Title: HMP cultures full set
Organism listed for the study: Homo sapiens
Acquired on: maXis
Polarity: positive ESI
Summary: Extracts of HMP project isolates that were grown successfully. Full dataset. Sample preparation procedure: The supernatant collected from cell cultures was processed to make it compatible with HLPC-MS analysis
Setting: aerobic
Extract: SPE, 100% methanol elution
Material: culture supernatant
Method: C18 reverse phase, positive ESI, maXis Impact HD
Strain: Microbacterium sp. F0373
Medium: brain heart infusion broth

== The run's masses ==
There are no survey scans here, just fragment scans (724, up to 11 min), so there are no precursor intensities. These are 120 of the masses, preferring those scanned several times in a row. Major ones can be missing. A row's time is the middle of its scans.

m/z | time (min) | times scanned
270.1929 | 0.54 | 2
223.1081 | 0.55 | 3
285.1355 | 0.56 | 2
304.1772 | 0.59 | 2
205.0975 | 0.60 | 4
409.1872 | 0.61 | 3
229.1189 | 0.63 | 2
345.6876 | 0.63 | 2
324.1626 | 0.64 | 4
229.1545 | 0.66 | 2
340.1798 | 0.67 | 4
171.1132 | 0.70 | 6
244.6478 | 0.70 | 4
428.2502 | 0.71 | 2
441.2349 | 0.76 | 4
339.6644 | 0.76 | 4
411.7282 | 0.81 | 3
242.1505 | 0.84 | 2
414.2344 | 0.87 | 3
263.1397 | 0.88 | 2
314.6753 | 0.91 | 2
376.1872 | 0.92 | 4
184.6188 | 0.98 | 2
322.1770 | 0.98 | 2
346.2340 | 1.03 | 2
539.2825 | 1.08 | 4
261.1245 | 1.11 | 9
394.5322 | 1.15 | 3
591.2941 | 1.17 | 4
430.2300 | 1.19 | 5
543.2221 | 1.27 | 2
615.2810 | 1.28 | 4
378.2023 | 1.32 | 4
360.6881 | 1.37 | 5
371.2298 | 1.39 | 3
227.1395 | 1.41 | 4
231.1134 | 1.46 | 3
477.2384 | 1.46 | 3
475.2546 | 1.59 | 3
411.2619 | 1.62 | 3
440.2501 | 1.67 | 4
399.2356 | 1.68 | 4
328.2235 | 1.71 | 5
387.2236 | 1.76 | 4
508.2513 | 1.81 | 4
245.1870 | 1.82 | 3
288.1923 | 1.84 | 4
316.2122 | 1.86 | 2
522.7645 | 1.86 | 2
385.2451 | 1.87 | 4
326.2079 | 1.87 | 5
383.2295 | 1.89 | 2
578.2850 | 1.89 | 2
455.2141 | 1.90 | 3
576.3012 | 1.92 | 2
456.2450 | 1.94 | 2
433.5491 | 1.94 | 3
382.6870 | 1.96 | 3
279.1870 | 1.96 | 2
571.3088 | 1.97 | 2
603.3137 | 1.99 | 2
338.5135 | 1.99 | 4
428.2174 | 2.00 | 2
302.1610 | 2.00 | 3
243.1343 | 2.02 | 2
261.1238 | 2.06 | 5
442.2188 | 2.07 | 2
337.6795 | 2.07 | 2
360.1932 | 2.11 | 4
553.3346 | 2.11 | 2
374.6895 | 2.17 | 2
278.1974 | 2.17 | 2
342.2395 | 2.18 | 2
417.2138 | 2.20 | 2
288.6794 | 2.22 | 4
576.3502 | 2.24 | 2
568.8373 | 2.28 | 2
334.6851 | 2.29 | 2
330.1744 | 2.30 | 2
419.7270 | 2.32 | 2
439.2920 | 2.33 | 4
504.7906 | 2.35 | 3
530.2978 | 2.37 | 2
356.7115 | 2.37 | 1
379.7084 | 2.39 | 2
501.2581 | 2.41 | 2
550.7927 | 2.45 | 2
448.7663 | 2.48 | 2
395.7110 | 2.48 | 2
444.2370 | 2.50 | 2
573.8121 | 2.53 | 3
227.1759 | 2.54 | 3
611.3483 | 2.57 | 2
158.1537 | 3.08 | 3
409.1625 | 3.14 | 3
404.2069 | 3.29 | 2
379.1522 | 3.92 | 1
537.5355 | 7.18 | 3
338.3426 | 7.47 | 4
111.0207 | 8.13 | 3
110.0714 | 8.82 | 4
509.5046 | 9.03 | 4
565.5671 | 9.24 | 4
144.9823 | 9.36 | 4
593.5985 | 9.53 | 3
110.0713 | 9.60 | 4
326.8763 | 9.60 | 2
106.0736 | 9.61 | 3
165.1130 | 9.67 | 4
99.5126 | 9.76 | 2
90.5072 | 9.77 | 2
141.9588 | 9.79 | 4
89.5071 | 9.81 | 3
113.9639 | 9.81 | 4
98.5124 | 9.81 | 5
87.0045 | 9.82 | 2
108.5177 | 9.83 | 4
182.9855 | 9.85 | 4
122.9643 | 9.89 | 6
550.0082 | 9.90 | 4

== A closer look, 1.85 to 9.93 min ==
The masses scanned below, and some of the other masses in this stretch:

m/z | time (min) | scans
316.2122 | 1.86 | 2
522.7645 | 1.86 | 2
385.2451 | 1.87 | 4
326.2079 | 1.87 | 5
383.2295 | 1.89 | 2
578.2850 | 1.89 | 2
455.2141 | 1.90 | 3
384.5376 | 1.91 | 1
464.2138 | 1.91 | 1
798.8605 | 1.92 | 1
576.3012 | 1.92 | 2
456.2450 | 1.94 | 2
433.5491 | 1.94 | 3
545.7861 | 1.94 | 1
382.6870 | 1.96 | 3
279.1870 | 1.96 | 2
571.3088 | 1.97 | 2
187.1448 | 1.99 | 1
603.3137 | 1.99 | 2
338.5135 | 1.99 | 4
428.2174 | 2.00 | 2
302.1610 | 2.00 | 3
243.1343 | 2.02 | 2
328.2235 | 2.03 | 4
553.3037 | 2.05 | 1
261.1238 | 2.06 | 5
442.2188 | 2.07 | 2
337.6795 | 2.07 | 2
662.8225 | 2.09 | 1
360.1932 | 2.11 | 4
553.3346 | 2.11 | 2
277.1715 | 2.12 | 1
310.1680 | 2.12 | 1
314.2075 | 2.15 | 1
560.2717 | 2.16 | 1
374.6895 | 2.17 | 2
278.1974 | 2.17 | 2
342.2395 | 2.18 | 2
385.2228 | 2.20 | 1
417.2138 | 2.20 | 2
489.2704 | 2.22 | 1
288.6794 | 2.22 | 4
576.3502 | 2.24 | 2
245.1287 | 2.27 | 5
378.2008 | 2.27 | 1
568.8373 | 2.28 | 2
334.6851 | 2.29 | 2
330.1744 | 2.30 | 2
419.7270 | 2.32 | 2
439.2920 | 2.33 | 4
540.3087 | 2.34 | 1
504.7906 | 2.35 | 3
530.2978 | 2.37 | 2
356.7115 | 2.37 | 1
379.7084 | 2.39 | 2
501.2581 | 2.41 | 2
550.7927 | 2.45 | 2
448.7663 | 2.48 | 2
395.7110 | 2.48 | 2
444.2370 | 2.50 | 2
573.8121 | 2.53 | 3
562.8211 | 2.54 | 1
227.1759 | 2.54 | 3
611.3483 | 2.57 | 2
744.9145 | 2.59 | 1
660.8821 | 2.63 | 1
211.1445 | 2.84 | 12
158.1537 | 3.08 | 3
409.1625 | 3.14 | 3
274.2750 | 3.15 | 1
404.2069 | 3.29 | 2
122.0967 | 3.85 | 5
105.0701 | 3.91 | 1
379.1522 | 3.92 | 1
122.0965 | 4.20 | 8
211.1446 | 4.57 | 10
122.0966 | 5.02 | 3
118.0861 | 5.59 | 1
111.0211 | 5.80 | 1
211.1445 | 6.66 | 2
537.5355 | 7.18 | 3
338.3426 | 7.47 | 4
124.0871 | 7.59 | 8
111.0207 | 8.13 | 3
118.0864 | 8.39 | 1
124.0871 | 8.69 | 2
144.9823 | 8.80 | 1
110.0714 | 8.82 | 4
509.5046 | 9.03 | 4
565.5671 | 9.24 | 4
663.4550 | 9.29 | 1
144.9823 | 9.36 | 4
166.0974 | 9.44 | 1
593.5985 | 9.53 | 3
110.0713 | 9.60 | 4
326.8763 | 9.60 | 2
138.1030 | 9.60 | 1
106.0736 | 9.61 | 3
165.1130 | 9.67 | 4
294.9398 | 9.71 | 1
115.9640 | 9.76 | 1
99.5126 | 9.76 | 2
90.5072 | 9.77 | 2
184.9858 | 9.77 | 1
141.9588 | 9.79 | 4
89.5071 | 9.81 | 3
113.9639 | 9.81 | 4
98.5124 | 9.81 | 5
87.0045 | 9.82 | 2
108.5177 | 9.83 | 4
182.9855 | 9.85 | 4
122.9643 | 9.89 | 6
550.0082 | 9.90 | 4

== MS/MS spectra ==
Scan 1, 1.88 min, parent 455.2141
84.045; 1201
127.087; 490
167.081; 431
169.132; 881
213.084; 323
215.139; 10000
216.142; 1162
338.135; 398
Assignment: Ion C20H31N4O8+, likely [M+H]+ of C20H30N4O8; structure open.
Candidates for C20H30N4O8 [M+H]+, with the chance of each:
CC(C)C(NC(=O)C1CCCN1C(=O)C(CCC(=O)O)NC(=O)C1CCC(=O)N1)C(=O)O (in silico) 0.22
not listed 0.78
Fragment ions:
215.139 C10H19N2O3+
169.132 C9H17N2O+
167.081 C8H11N2O2+
127.087 C6H11N2O+
84.045 C4H6NO+

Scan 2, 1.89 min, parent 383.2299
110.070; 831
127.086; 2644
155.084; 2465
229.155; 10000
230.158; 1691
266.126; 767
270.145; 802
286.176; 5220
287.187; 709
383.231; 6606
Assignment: Ion C18H31N4O5+, likely [M+H]+ of C18H30N4O5; structure open. A better scan would help confirm this.
Candidates for C18H30N4O5 [M+H]+, with the chance of each:
CC(C)CC(NC(=O)C1CCCN1C(=O)CNC(=O)C1CCCN1)C(=O)O (in silico) 0.07
CCC(C)C(NC(=O)C1CCCN1C(=O)CNC(=O)C1CCCN1)C(=O)O (in silico) 0.06
not listed 0.87
Fragment ions:
383.231 C18H31N4O5+ (precursor)
287.187 C16H23N4O+
286.176 C13H24N3O4+ (loss of C5H7NO)
270.145 C12H20N3O4+
229.155 C11H21N2O3+
127.086 C6H11N2O+
110.070 C5H8N3+

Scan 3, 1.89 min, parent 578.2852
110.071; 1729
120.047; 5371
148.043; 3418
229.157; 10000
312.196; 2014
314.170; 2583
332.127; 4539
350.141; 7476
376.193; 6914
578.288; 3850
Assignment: Ion C24H44N5O9S+, likely [M+H]+ of C24H43N5O9S; structure open.
Candidates for C24H43N5O9S [M+H]+, with the chance of each:
CC(C)CC(NC(=O)C1CCCN1C(=O)C(CCS(C)=O)NC(=O)C(NC(=O)C(N)C(C)O)C(C)O)C(=O)O (in silico) 0.07
CCC(C)C(NC(=O)C1CCCN1C(=O)C(CCS(C)=O)NC(=O)C(NC(=O)C(N)C(C)O)C(C)O)C(=O)O (in silico) 0.03
not listed 0.90
Fragment ions:
578.288 C24H44N5O9S+ (precursor)
350.141 C14H24NO9+
332.127 C13H22N3O5S+
314.170 C14H24N3O5+
229.157 C16H21O+
148.043 C5H10NO2S+
120.047 C4H10NOS+
110.071 C5H8N3+

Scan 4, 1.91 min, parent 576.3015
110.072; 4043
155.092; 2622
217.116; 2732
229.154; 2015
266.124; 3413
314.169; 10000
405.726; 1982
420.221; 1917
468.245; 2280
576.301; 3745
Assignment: Ion formula probably C28H42N5O8+. A better scan would help confirm this.
Fragment ions:
576.301 C28H42N5O8+ (precursor)
420.221 C20H30N5O5+
314.169 C14H24N3O5+
229.154 C11H21N2O3+
155.092 C6H11N4O+
110.072 C5H8N3+

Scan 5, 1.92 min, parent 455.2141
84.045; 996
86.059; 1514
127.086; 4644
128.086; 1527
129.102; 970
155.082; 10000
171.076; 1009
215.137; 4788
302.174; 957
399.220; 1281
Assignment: Ion C20H31N4O8+, likely [M+H]+ of C20H30N4O8; structure open. A better scan would help confirm this.
Candidates for C20H30N4O8 [M+H]+, with the chance of each:
CC(C)C(NC(=O)C1CCCN1C(=O)C(CCC(=O)O)NC(=O)C1CCC(=O)N1)C(=O)O (in silico) 0.15
not listed 0.85
Fragment ions:
399.220 C18H31N4O6+ (loss of C2O2)
302.174 C18H24NO3+
215.137 C10H19N2O3+
171.076 C7H11N2O3+
155.082 C7H11N2O2+
129.102 C6H13N2O+
127.086 C6H11N2O+
86.059 C4H8NO+
84.045 C4H6NO+

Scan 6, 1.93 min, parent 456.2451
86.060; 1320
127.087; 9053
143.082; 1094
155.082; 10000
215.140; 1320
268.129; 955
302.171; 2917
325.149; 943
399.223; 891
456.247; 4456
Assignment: Ion C20H34N5O7+, likely [M+H]+ of C20H33N5O7; structure open.
Fragment ions:
456.247 C20H34N5O7+ (precursor)
399.223 C18H31N4O6+ (loss of C2H3NO)
325.149 C14H21N4O5+
302.171 C13H24N3O5+
268.129 C12H18N3O4+
215.140 C13H17N3+•
155.082 C7H11N2O2+
143.082 C6H11N2O2+
127.087 C6H11N2O+
86.060 C4H8NO+

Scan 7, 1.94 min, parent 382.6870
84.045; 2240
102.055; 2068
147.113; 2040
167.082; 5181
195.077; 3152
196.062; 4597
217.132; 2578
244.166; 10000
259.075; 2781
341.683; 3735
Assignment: Small ions: 102.055 C4H8NO2+, 84.045 C4H6NO+.

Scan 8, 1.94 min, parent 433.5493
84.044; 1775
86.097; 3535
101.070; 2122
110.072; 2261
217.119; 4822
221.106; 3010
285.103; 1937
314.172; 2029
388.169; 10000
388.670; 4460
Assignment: Small ions: 101.070 C4H9N2O+, 86.097 C5H12N+, 84.044 C4H6NO+.

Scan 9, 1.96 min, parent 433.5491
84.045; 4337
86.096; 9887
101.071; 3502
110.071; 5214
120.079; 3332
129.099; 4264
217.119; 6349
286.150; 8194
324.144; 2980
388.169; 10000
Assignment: Small ions: 101.071 C4H9N2O+, 86.096 C5H12N+, 84.045 C4H6NO+.

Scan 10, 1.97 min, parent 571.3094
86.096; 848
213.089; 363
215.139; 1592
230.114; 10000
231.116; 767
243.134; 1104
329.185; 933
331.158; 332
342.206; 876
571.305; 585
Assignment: Ion C25H43N6O9+, likely [M+H]+ of C25H42N6O9; structure open. Likely class: Polypeptides.
Candidates for C25H42N6O9 [M+H]+, with the chance of each:
CCC(C)C(NC(=O)C(N)CCC(=O)O)C(=O)NC(C(=O)N1CCCC1C(=O)NC(CC(N)=O)C(=O)O)C(C)C 0.49
not listed 0.51
Fragment ions:
571.305 C25H43N6O9+ (precursor)
342.206 C21H28NO3+
329.185 C19H25N2O3+
230.114 C9H16N3O4+
215.139 C10H19N2O3+
86.096 C5H12N+

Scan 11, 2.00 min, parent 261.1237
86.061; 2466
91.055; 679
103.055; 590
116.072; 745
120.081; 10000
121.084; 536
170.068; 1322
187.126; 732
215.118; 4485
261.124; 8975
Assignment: The ion is C14H17N2O3+.
Fragment ions:
261.124 C14H17N2O3+ (precursor)
215.118 C13H15N2O+ (loss of CH2O2)
170.068 C7H10N2O3+•
120.081 C8H10N+
91.055 C7H7+
86.061 C4H8NO+

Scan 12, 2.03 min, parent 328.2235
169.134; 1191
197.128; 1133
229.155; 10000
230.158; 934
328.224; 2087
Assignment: Ion C16H30N3O4+, likely [M+H]+ of C16H29N3O4; structure open.
Candidates for C16H29N3O4 [M+H]+, with the chance of each:
Diprotin B, CC(C)CC(NC(=O)C1CCCN1C(=O)C(N)C(C)C)C(=O)O 0.50
CCC(C)C(NC(=O)C1CCCN1C(=O)C(N)C(C)C)C(=O)O 0.31
not listed 0.19
Fragment ions:
328.224 C16H30N3O4+ (precursor)
229.155 C11H21N2O3+ (loss of C5H9NO)
197.128 C10H17N2O2+
169.134 C9H17N2O+

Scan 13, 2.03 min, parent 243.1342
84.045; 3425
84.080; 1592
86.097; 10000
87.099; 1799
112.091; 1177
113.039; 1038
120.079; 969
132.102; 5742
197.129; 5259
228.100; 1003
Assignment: The ion is C11H19N2O4+. Likely class: Carboxylic acids and derivatives.
Fragment ions:
197.129 C10H17N2O2+ (loss of CH2O2)
132.102 C6H14NO2+
113.039 C9H5+
86.097 C5H12N+
84.080 C5H10N+
84.045 C4H6NO+

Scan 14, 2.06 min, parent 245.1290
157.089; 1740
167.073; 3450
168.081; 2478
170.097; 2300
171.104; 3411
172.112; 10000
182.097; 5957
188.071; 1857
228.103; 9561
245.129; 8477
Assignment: The ion is C14H17N2O2+.
Fragment ions:
245.129 C14H17N2O2+ (precursor)
228.103 C14H14NO2+ (loss of NH3)
188.071 C11H10NO2+ (loss of C3H7N)
182.097 C13H12N+ (loss of CH5NO2)
172.112 C12H14N+ (loss of C2H3NO2)
171.104 C12H13N+•
168.081 C12H10N+ (loss of C2H7NO2)
167.073 C12H9N+•
157.089 C11H11N+•

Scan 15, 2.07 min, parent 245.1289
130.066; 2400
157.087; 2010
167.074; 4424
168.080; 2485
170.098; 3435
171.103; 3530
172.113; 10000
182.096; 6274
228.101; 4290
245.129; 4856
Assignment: The ion is C14H17N2O2+.
Fragment ions:
245.129 C14H17N2O2+ (precursor)
228.101 C14H14NO2+ (loss of NH3)
182.096 C13H12N+ (loss of CH5NO2)
172.113 C12H14N+ (loss of C2H3NO2)
171.103 C12H13N+•
168.080 C12H10N+ (loss of C2H7NO2)
167.074 C12H9N+•
157.087 C11H11N+•

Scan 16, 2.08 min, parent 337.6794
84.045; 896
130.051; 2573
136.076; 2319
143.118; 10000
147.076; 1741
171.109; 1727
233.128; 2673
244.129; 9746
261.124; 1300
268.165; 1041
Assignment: Small ions: 84.045 C4H6NO+.

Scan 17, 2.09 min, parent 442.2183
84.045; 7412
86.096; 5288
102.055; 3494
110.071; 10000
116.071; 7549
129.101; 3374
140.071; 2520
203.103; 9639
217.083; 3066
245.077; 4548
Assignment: Formula candidates: C20H32N3O8+ 0.11. Small ions: 116.071 C5H10NO2+, 102.055 C4H8NO2+, 86.096 C5H12N+, 84.045 C4H6NO+.

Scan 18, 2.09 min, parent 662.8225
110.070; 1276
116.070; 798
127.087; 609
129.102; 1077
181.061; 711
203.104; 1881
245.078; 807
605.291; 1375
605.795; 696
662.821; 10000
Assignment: Small ions: 116.070 C5H10NO2+.

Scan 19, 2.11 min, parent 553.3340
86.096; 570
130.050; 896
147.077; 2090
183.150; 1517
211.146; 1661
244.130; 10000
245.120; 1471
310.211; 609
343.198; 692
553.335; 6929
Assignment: Tentatively CC(C)CC(N)C(=O)N1CCCC1C(=O)NC(C(=O)N1CCCC1C(=O)NC(CCC(N)=O)C(=O)O)C(C)C or a related isomer (C26H44N6O7, [M+H]+).
Fragment ions:
553.335 C26H45N6O7+ (precursor)
310.211 C16H28N3O3+
147.077 C5H11N2O3+
130.050 C5H8NO3+
86.096 C5H12N+

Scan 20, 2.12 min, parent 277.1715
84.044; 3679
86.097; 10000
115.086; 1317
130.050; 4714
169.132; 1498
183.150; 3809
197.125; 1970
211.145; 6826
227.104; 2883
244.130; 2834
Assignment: Small ions: 86.097 C5H12N+, 84.044 C4H6NO+.

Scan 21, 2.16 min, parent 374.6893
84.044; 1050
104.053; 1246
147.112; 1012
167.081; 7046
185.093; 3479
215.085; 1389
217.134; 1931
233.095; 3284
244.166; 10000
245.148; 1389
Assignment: Small ions: 84.044 C4H6NO+.

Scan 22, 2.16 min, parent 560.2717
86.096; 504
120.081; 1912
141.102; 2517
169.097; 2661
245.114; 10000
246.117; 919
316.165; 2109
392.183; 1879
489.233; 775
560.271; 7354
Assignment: [M+H]+ of C27H37N5O8; probably CC(N)C(=O)N1CCCC1C(=O)NC(Cc1ccccc1)C(=O)N1CCCC1C(=O)NC(CCC(=O)O)C(=O)O or a near isomer. Likely class: Polypeptides.
Fragment ions:
560.271 C27H38N5O8+ (precursor)
489.233 C24H33N4O7+ (loss of C3H5NO)
316.165 C17H22N3O3+
245.114 C10H17N2O5+
169.097 C8H13N2O2+
141.102 C7H13N2O+
120.081 C8H10N+
86.096 C5H12N+

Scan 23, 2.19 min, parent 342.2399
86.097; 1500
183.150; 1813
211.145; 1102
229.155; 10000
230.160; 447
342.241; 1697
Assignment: C17H31N3O4, seen as [M+H]+. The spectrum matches diprotin A, CCC(C)C(N)C(=O)N1CCCC1C(=O)NC(C(=O)O)C(C)CC (MSI level 2). No standard was run, so an isomer is possible.
Fragment ions:
342.241 C17H32N3O4+ (precursor)
229.155 C11H21N2O3+
211.145 C11H19N2O2+
183.150 C10H19N2O+
86.097 C5H12N+

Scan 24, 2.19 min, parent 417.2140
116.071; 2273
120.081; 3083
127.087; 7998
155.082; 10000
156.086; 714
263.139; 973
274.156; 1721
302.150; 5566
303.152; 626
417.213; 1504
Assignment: Ion C21H29N4O5+, likely [M+H]+ of C21H28N4O5; structure open.
Candidates for C21H28N4O5 [M+H]+, with the chance of each:
NCC(=O)N1CCCC1C(=O)NC(Cc1ccccc1)C(=O)N1CCCC1C(=O)O (in silico) 0.21
not listed 0.79
Fragment ions:
417.213 C21H29N4O5+ (precursor)
302.150 C16H20N3O3+
263.139 C14H19N2O3+
155.082 C7H11N2O2+
127.087 C6H11N2O+
120.081 C8H10N+
116.071 C5H10NO2+

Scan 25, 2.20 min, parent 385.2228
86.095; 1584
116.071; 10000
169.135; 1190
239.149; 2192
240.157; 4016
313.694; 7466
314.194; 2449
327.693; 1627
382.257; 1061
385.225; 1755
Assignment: Small ions: 116.071 C5H10NO2+, 86.095 C5H12N+.

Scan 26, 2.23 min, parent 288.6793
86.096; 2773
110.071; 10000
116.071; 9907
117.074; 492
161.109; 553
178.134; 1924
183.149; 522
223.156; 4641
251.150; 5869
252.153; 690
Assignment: Small ions: 86.096 C5H12N+.

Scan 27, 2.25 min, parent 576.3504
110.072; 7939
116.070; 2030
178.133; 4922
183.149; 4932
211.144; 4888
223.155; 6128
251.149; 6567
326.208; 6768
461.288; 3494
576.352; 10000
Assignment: Ion C28H46N7O6+, likely [M+H]+ of C28H45N7O6; structure open.
Candidates for C28H45N7O6 [M+H]+, with the chance of each:
CC(C)CC(NC(=O)C1CCCN1C(=O)C(CC(C)C)NC(=O)C(N)Cc1cnc[nH]1)C(=O)N1CCCC1C(=O)O 0.13
CCC(C)C(NC(=O)C1CCCN1C(=O)C(NC(=O)C(N)Cc1cnc[nH]1)C(C)CC)C(=O)N1CCCC1C(=O)O (in silico) 0.04
CCC(C)C(NC(=O)C(N)Cc1cnc[nH]1)C(=O)N1CCCC1C(=O)NC(CC(C)C)C(=O)N1CCCC1C(=O)O (in silico) 0.03
not listed 0.80
Fragment ions:
576.352 C28H46N7O6+ (precursor)
211.144 C11H19N2O2+
183.149 C10H19N2O+
178.133 C10H16N3+
116.070 C5H10NO2+
110.072 C5H8N3+

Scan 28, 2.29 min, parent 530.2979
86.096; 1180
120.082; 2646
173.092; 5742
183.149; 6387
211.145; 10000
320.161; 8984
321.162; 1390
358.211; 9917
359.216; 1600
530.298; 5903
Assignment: Ion C27H40N5O6+, likely [M+H]+ of C27H39N5O6; structure open. Likely class: Polypeptides.
Fragment ions:
530.298 C27H40N5O6+ (precursor)
358.211 C20H28N3O3+
211.145 C11H19N2O2+
183.149 C10H19N2O+
173.092 C7H13N2O3+
120.082 C8H10N+
86.096 C5H12N+

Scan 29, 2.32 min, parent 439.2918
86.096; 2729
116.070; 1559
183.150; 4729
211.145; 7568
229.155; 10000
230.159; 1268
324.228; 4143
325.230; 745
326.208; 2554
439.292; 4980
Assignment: Ion C22H39N4O5+, likely [M+H]+ of C22H38N4O5; structure open.
Candidates for C22H38N4O5 [M+H]+, with the chance of each:
CC(C)CC(N)C(=O)N1CCCC1C(=O)NC(CC(C)C)C(=O)N1CCCC1C(=O)O (in silico) 0.07
CCC(C)C(N)C(=O)N1CCCC1C(=O)NC(CC(C)C)C(=O)N1CCCC1C(=O)O (in silico) 0.04
CCC(C)C(NC(=O)C1CCCN1C(=O)C(N)CC(C)C)C(=O)N1CCCC1C(=O)O (in silico) 0.03
not listed 0.86
Fragment ions:
439.292 C22H39N4O5+ (precursor)
326.208 C16H28N3O4+
324.228 C17H30N3O3+
229.155 C11H21N2O3+
211.145 C11H19N2O2+
183.150 C10H19N2O+
116.070 C5H10NO2+
86.096 C5H12N+

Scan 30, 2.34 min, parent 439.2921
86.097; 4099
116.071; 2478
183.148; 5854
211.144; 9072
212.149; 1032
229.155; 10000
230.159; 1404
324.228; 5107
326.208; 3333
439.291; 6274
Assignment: Ion C22H39N4O5+, likely [M+H]+ of C22H38N4O5; structure open. Likely class: Polypeptides.
Candidates for C22H38N4O5 [M+H]+, with the chance of each:
CC(C)CC(N)C(=O)N1CCCC1C(=O)NC(CC(C)C)C(=O)N1CCCC1C(=O)O (in silico) 0.07
CCC(C)C(N)C(=O)N1CCCC1C(=O)NC(CC(C)C)C(=O)N1CCCC1C(=O)O (in silico) 0.04
CCC(C)C(NC(=O)C1CCCN1C(=O)C(N)CC(C)C)C(=O)N1CCCC1C(=O)O (in silico) 0.03
not listed 0.86
Fragment ions:
439.291 C22H39N4O5+ (precursor)
324.228 C17H30N3O3+
229.155 C11H21N2O3+
211.144 C11H19N2O2+
183.148 C10H19N2O+
116.071 C5H10NO2+
86.097 C5H12N+

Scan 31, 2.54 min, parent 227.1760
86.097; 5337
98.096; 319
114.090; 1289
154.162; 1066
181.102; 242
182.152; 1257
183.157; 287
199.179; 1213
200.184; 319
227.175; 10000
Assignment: Ion C12H23N2O2+, likely [M+H]+ of C12H22N2O2; structure open. Likely class: Carboxylic acids and derivatives.
Candidates for C12H22N2O2 [M+H]+, with the chance of each:
Cyclo(L-leucyl-leucyl), CC(C)CC1NC(=O)C(CC(C)C)NC1=O 0.51
Cyclo-(Leu-Ile), CCC(C)C1N=C(O)C(CC(C)C)N=C1O 0.04
not listed 0.45
Fragment ions:
227.175 C12H23N2O2+ (precursor)
199.179 C11H23N2O+ (loss of CO)
182.152 C11H20NO+ (loss of CH3NO)
114.090 C6H12NO+
98.096 C6H12N+
86.097 C5H12N+

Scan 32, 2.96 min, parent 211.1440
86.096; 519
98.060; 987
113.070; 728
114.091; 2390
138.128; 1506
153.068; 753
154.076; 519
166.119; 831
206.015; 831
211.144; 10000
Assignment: Cyclo(proline-leucine), CC(C)CC1NC(=O)C2CCCN2C1=O or a close isomer (C11H18N2O2, [M+H]+).
Candidates for C11H18N2O2 [M+H]+, with the chance of each:
Cyclo(proline-leucine), CC(C)CC1NC(=O)C2CCCN2C1=O 0.43
CCCCC1NC(=O)C2CCCN2C1=O 0.05
not listed 0.52
Fragment ions:
211.144 C11H19N2O2+ (precursor)
138.128 C9H16N+ (loss of C2H3NO2)
114.091 C6H12NO+ (loss of C5H7NO)
113.070 C5H9N2O+ (loss of C6H10O)
98.060 C5H8NO+
86.096 C5H12N+

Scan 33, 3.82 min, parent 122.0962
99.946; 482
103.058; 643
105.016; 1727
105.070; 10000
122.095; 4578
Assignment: The ion is C8H12N+.
Fragment ions:
122.095 C8H12N+ (precursor)
105.070 C8H9+ (loss of NH3)

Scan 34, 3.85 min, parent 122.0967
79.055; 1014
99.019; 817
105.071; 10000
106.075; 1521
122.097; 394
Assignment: The ion is C8H12N+.
Fragment ions:
122.097 C8H12N+ (precursor)
105.071 C8H9+ (loss of NH3)
79.055 C6H7+ (loss of C2H5N)

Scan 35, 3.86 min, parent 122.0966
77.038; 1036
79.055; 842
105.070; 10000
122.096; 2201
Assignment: The ion is C8H12N+.
Fragment ions:
122.096 C8H12N+ (precursor)
105.070 C8H9+ (loss of NH3)
79.055 C6H7+ (loss of C2H5N)
77.038 C6H5+ (loss of C2H7N)

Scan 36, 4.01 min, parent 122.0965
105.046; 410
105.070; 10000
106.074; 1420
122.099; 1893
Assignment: The ion is C8H12N+. Likely class: Benzene and substituted derivatives.
Fragment ions:
105.070 C8H9+ (loss of NH3)

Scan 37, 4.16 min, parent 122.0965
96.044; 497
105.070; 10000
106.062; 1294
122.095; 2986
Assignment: The ion is C8H12N+.
Fragment ions:
122.095 C8H12N+ (precursor)
105.070 C8H9+ (loss of NH3)

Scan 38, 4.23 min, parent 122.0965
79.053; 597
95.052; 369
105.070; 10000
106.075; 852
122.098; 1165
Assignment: The ion is C8H12N+.
Fragment ions:
105.070 C8H9+ (loss of NH3)
79.053 C6H7+ (loss of C2H5N)

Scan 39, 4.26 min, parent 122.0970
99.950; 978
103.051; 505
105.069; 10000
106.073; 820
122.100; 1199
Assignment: The ion is C8H12N+. Likely class: Benzene and substituted derivatives.
Fragment ions:
105.069 C8H9+ (loss of NH3)

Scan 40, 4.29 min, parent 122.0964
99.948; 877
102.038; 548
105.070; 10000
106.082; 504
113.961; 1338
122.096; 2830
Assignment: The ion is C8H12N+.
Fragment ions:
122.096 C8H12N+ (precursor)
105.070 C8H9+ (loss of NH3)

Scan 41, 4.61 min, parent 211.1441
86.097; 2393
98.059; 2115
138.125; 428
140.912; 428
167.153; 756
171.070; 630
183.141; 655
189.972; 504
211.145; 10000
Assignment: Ion C11H19N2O2+, likely [M+H]+ of C11H18N2O2; structure open.
Candidates for C11H18N2O2 [M+H]+, with the chance of each:
Cyclo(proline-leucine), CC(C)CC1NC(=O)C2CCCN2C1=O 0.21
not listed 0.79
Fragment ions:
211.145 C11H19N2O2+ (precursor)
167.153 C10H19N2+ (loss of CO2)
98.059 C5H8NO+
86.097 C5H12N+

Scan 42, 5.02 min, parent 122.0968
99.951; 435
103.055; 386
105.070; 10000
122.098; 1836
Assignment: The ion is C8H12N+. Likely class: Benzene and substituted derivatives.
Fragment ions:
105.070 C8H9+ (loss of NH3)

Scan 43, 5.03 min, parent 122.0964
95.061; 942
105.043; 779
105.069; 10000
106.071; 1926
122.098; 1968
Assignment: The ion is C8H12N+.
Fragment ions:
105.069 C8H9+ (loss of NH3)

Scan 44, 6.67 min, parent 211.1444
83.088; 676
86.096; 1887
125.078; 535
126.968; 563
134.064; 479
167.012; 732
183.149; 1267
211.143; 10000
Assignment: Ion C11H19N2O2+, likely [M+H]+ of C11H18N2O2; structure open. Likely class: Carboxylic acids and derivatives.
Candidates for C11H18N2O2 [M+H]+, with the chance of each:
Cyclo(proline-leucine), CC(C)CC1NC(=O)C2CCCN2C1=O 0.37
not listed 0.63
Fragment ions:
211.143 C11H19N2O2+ (precursor)
183.149 C10H19N2O+ (loss of CO)
86.096 C5H12N+

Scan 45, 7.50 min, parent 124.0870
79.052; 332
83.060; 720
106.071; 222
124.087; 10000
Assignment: The ion is C6H10N3+.
Fragment ions:
124.087 C6H10N3+ (precursor)
83.060 C4H7N2+ (loss of C2H3N)

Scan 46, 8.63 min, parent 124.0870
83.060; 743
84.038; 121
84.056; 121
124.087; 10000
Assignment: The ion is C6H10N3+.
Fragment ions:
124.087 C6H10N3+ (precursor)
84.056 C3H6N3+ (loss of C3H4)
83.060 C4H7N2+ (loss of C2H3N)

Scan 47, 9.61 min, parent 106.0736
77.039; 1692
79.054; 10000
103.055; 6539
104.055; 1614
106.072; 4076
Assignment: Ion C8H9+, likely [M+H-H2O]+ of C8H10O; structure open. The selected precursor is its M+1 isotope peak.

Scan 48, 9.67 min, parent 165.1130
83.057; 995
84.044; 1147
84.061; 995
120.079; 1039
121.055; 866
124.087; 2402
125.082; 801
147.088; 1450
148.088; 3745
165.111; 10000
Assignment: No confident match or formula.

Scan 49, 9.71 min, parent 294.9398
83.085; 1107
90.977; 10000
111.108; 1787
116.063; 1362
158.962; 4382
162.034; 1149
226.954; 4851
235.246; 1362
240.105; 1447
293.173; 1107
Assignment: Small ions: 83.085 C6H11+.

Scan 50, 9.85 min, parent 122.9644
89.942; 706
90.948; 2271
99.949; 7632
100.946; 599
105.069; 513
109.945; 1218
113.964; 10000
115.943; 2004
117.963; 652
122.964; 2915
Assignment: Reads as inorganic or metal-containing ion.

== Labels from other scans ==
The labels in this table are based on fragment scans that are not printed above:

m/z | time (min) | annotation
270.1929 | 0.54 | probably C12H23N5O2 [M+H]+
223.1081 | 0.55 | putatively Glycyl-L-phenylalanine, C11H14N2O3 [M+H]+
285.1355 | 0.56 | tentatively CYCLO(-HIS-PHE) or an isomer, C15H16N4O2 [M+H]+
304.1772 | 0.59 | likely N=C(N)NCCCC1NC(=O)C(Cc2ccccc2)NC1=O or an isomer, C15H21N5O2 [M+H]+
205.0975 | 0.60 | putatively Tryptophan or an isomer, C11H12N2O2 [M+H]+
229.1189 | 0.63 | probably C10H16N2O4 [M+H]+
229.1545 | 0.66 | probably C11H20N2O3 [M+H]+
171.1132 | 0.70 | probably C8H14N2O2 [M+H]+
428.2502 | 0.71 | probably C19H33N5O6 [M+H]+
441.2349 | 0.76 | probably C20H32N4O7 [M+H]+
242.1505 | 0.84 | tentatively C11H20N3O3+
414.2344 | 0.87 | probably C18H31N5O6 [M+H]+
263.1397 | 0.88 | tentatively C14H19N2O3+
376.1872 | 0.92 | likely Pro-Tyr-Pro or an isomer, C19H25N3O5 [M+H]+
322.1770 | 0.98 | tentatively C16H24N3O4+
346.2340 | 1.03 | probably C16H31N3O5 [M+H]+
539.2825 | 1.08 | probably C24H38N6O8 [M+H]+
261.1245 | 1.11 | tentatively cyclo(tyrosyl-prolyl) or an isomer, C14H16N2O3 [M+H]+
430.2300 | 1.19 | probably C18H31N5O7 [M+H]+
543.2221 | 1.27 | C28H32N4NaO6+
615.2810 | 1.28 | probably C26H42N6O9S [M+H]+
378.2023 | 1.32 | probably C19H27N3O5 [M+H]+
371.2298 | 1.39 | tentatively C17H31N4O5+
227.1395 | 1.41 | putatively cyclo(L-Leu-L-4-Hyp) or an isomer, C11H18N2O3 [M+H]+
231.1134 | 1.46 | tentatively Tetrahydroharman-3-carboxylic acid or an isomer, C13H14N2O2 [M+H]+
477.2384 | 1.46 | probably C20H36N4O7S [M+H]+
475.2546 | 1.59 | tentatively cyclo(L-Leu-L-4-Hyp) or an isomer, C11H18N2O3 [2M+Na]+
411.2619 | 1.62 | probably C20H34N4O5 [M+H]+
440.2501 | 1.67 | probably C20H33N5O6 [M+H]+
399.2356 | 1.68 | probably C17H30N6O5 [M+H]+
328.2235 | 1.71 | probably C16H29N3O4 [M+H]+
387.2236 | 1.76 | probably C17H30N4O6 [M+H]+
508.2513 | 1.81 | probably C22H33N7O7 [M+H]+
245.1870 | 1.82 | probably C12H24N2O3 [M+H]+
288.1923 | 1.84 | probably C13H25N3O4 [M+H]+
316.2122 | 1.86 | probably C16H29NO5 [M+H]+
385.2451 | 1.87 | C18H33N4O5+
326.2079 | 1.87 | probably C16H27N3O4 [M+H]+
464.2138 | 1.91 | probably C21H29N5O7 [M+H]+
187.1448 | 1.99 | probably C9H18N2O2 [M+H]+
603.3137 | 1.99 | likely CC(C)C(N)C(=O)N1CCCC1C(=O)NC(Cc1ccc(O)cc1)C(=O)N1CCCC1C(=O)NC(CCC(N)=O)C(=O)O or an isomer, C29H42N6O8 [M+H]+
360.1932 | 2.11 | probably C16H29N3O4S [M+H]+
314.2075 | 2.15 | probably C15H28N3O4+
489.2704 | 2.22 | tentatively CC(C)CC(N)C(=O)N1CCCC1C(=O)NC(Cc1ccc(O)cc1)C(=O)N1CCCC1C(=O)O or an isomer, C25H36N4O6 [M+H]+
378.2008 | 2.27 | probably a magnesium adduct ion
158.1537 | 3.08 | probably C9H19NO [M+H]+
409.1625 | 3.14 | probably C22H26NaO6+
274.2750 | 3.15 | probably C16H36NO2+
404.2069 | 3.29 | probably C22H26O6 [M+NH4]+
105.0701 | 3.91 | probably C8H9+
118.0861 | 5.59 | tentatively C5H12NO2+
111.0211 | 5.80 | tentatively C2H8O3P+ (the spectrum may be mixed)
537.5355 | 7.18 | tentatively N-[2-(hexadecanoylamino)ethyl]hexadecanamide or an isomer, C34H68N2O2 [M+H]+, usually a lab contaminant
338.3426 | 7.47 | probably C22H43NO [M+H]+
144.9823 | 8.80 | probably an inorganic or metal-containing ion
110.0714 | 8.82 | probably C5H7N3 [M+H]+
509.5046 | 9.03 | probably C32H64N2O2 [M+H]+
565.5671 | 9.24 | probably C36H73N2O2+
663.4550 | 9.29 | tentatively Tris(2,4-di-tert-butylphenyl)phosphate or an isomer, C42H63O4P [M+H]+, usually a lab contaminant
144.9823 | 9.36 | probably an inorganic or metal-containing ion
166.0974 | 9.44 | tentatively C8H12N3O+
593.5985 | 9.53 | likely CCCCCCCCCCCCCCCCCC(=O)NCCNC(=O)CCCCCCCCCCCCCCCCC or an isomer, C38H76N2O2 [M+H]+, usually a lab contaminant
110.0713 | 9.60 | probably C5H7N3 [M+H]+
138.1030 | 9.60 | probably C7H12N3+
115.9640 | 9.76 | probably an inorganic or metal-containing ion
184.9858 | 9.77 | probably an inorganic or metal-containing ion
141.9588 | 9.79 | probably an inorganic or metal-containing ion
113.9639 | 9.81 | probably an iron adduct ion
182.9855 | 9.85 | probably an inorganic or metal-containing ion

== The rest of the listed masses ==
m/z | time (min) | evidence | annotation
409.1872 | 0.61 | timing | probably [2M+H]+ of the molecule that gives 205.0975 (putatively Tryptophan or an isomer)
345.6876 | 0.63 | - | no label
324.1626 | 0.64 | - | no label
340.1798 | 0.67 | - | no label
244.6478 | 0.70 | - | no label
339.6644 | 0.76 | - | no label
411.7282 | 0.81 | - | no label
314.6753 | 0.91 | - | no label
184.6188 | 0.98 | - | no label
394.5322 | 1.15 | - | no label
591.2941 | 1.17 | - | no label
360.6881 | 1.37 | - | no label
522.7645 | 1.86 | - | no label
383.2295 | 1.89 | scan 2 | probably C18H30N4O5 [M+H]+
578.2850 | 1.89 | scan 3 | probably C24H43N5O9S [M+H]+
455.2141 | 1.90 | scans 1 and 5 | probably C20H30N4O8 [M+H]+
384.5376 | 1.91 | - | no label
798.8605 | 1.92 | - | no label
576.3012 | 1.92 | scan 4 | tentatively C28H42N5O8+
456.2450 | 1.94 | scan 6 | probably C20H33N5O7 [M+H]+
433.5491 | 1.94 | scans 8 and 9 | no label
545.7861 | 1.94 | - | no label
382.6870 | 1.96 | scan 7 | no label
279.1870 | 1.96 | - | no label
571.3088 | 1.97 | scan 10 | probably C25H42N6O9 [M+H]+
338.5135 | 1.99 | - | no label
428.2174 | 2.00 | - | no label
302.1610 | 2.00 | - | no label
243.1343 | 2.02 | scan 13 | C11H19N2O4+
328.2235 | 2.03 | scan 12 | probably C16H29N3O4 [M+H]+
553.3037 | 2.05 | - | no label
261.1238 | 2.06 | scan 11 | C14H17N2O3+
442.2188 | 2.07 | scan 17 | no label
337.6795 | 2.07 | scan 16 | no label
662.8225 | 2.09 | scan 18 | no label
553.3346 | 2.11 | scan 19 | tentatively CC(C)CC(N)C(=O)N1CCCC1C(=O)NC(C(=O)N1CCCC1C(=O)NC(CCC(N)=O)C(=O)O)C(C)C or an isomer, C26H44N6O7 [M+H]+
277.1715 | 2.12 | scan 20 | no label
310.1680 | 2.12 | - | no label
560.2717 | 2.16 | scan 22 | likely CC(N)C(=O)N1CCCC1C(=O)NC(Cc1ccccc1)C(=O)N1CCCC1C(=O)NC(CCC(=O)O)C(=O)O or an isomer, C27H37N5O8 [M+H]+
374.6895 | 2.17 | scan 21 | no label
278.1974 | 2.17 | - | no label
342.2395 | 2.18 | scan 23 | putatively diprotin A or an isomer, C17H31N3O4 [M+H]+
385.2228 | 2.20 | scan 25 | no label
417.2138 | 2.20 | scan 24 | probably C21H28N4O5 [M+H]+
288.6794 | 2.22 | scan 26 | no label
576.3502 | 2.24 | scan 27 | probably C28H45N7O6 [M+H]+
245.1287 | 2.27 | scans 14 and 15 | C14H17N2O2+
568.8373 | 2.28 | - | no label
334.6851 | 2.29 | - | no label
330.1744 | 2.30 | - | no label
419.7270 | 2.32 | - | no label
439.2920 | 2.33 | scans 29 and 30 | probably C22H38N4O5 [M+H]+
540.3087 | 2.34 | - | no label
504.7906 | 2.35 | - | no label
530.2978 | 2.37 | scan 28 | probably C27H39N5O6 [M+H]+
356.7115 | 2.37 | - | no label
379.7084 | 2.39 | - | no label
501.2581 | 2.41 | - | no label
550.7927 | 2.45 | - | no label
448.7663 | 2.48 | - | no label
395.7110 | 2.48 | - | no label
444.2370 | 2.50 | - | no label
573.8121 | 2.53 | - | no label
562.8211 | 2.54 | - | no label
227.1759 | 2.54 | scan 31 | probably C12H22N2O2 [M+H]+
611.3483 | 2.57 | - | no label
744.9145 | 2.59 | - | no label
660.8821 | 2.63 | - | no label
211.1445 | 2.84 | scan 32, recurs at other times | Cyclo(proline-leucine) or an isomer, C11H18N2O2 [M+H]+ (perhaps background, or a peak's tail)
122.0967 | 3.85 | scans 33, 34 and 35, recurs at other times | C8H12N+ (perhaps background, or a peak's tail)
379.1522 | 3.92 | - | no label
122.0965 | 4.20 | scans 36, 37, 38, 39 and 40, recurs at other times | C8H12N+ (perhaps background, or a peak's tail)
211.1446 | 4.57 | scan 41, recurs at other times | probably C11H18N2O2 [M+H]+ (perhaps background, or a peak's tail)
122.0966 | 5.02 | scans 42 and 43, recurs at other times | C8H12N+ (perhaps background, or a peak's tail)
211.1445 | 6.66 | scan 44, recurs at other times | probably C11H18N2O2 [M+H]+ (perhaps background, or a peak's tail)
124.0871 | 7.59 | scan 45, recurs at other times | C6H10N3+ (perhaps background, or a peak's tail)
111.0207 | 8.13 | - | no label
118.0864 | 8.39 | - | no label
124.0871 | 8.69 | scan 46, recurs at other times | C6H10N3+ (perhaps background, or a peak's tail)
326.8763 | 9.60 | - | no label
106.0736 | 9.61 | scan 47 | perhaps an isotope peak of C8H9+
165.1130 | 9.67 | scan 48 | no label
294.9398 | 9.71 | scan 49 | no label
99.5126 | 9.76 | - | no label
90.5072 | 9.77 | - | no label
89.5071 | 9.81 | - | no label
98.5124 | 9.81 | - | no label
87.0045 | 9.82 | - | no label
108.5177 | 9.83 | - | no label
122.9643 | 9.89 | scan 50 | probably an inorganic or metal-containing ion
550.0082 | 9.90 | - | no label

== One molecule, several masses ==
- At 0.60 min, 2 masses probably come from one molecule, putatively Tryptophan or an isomer (C11H12N2O2): 205.0975 [M+H]+ and 409.1872 [2M+H]+.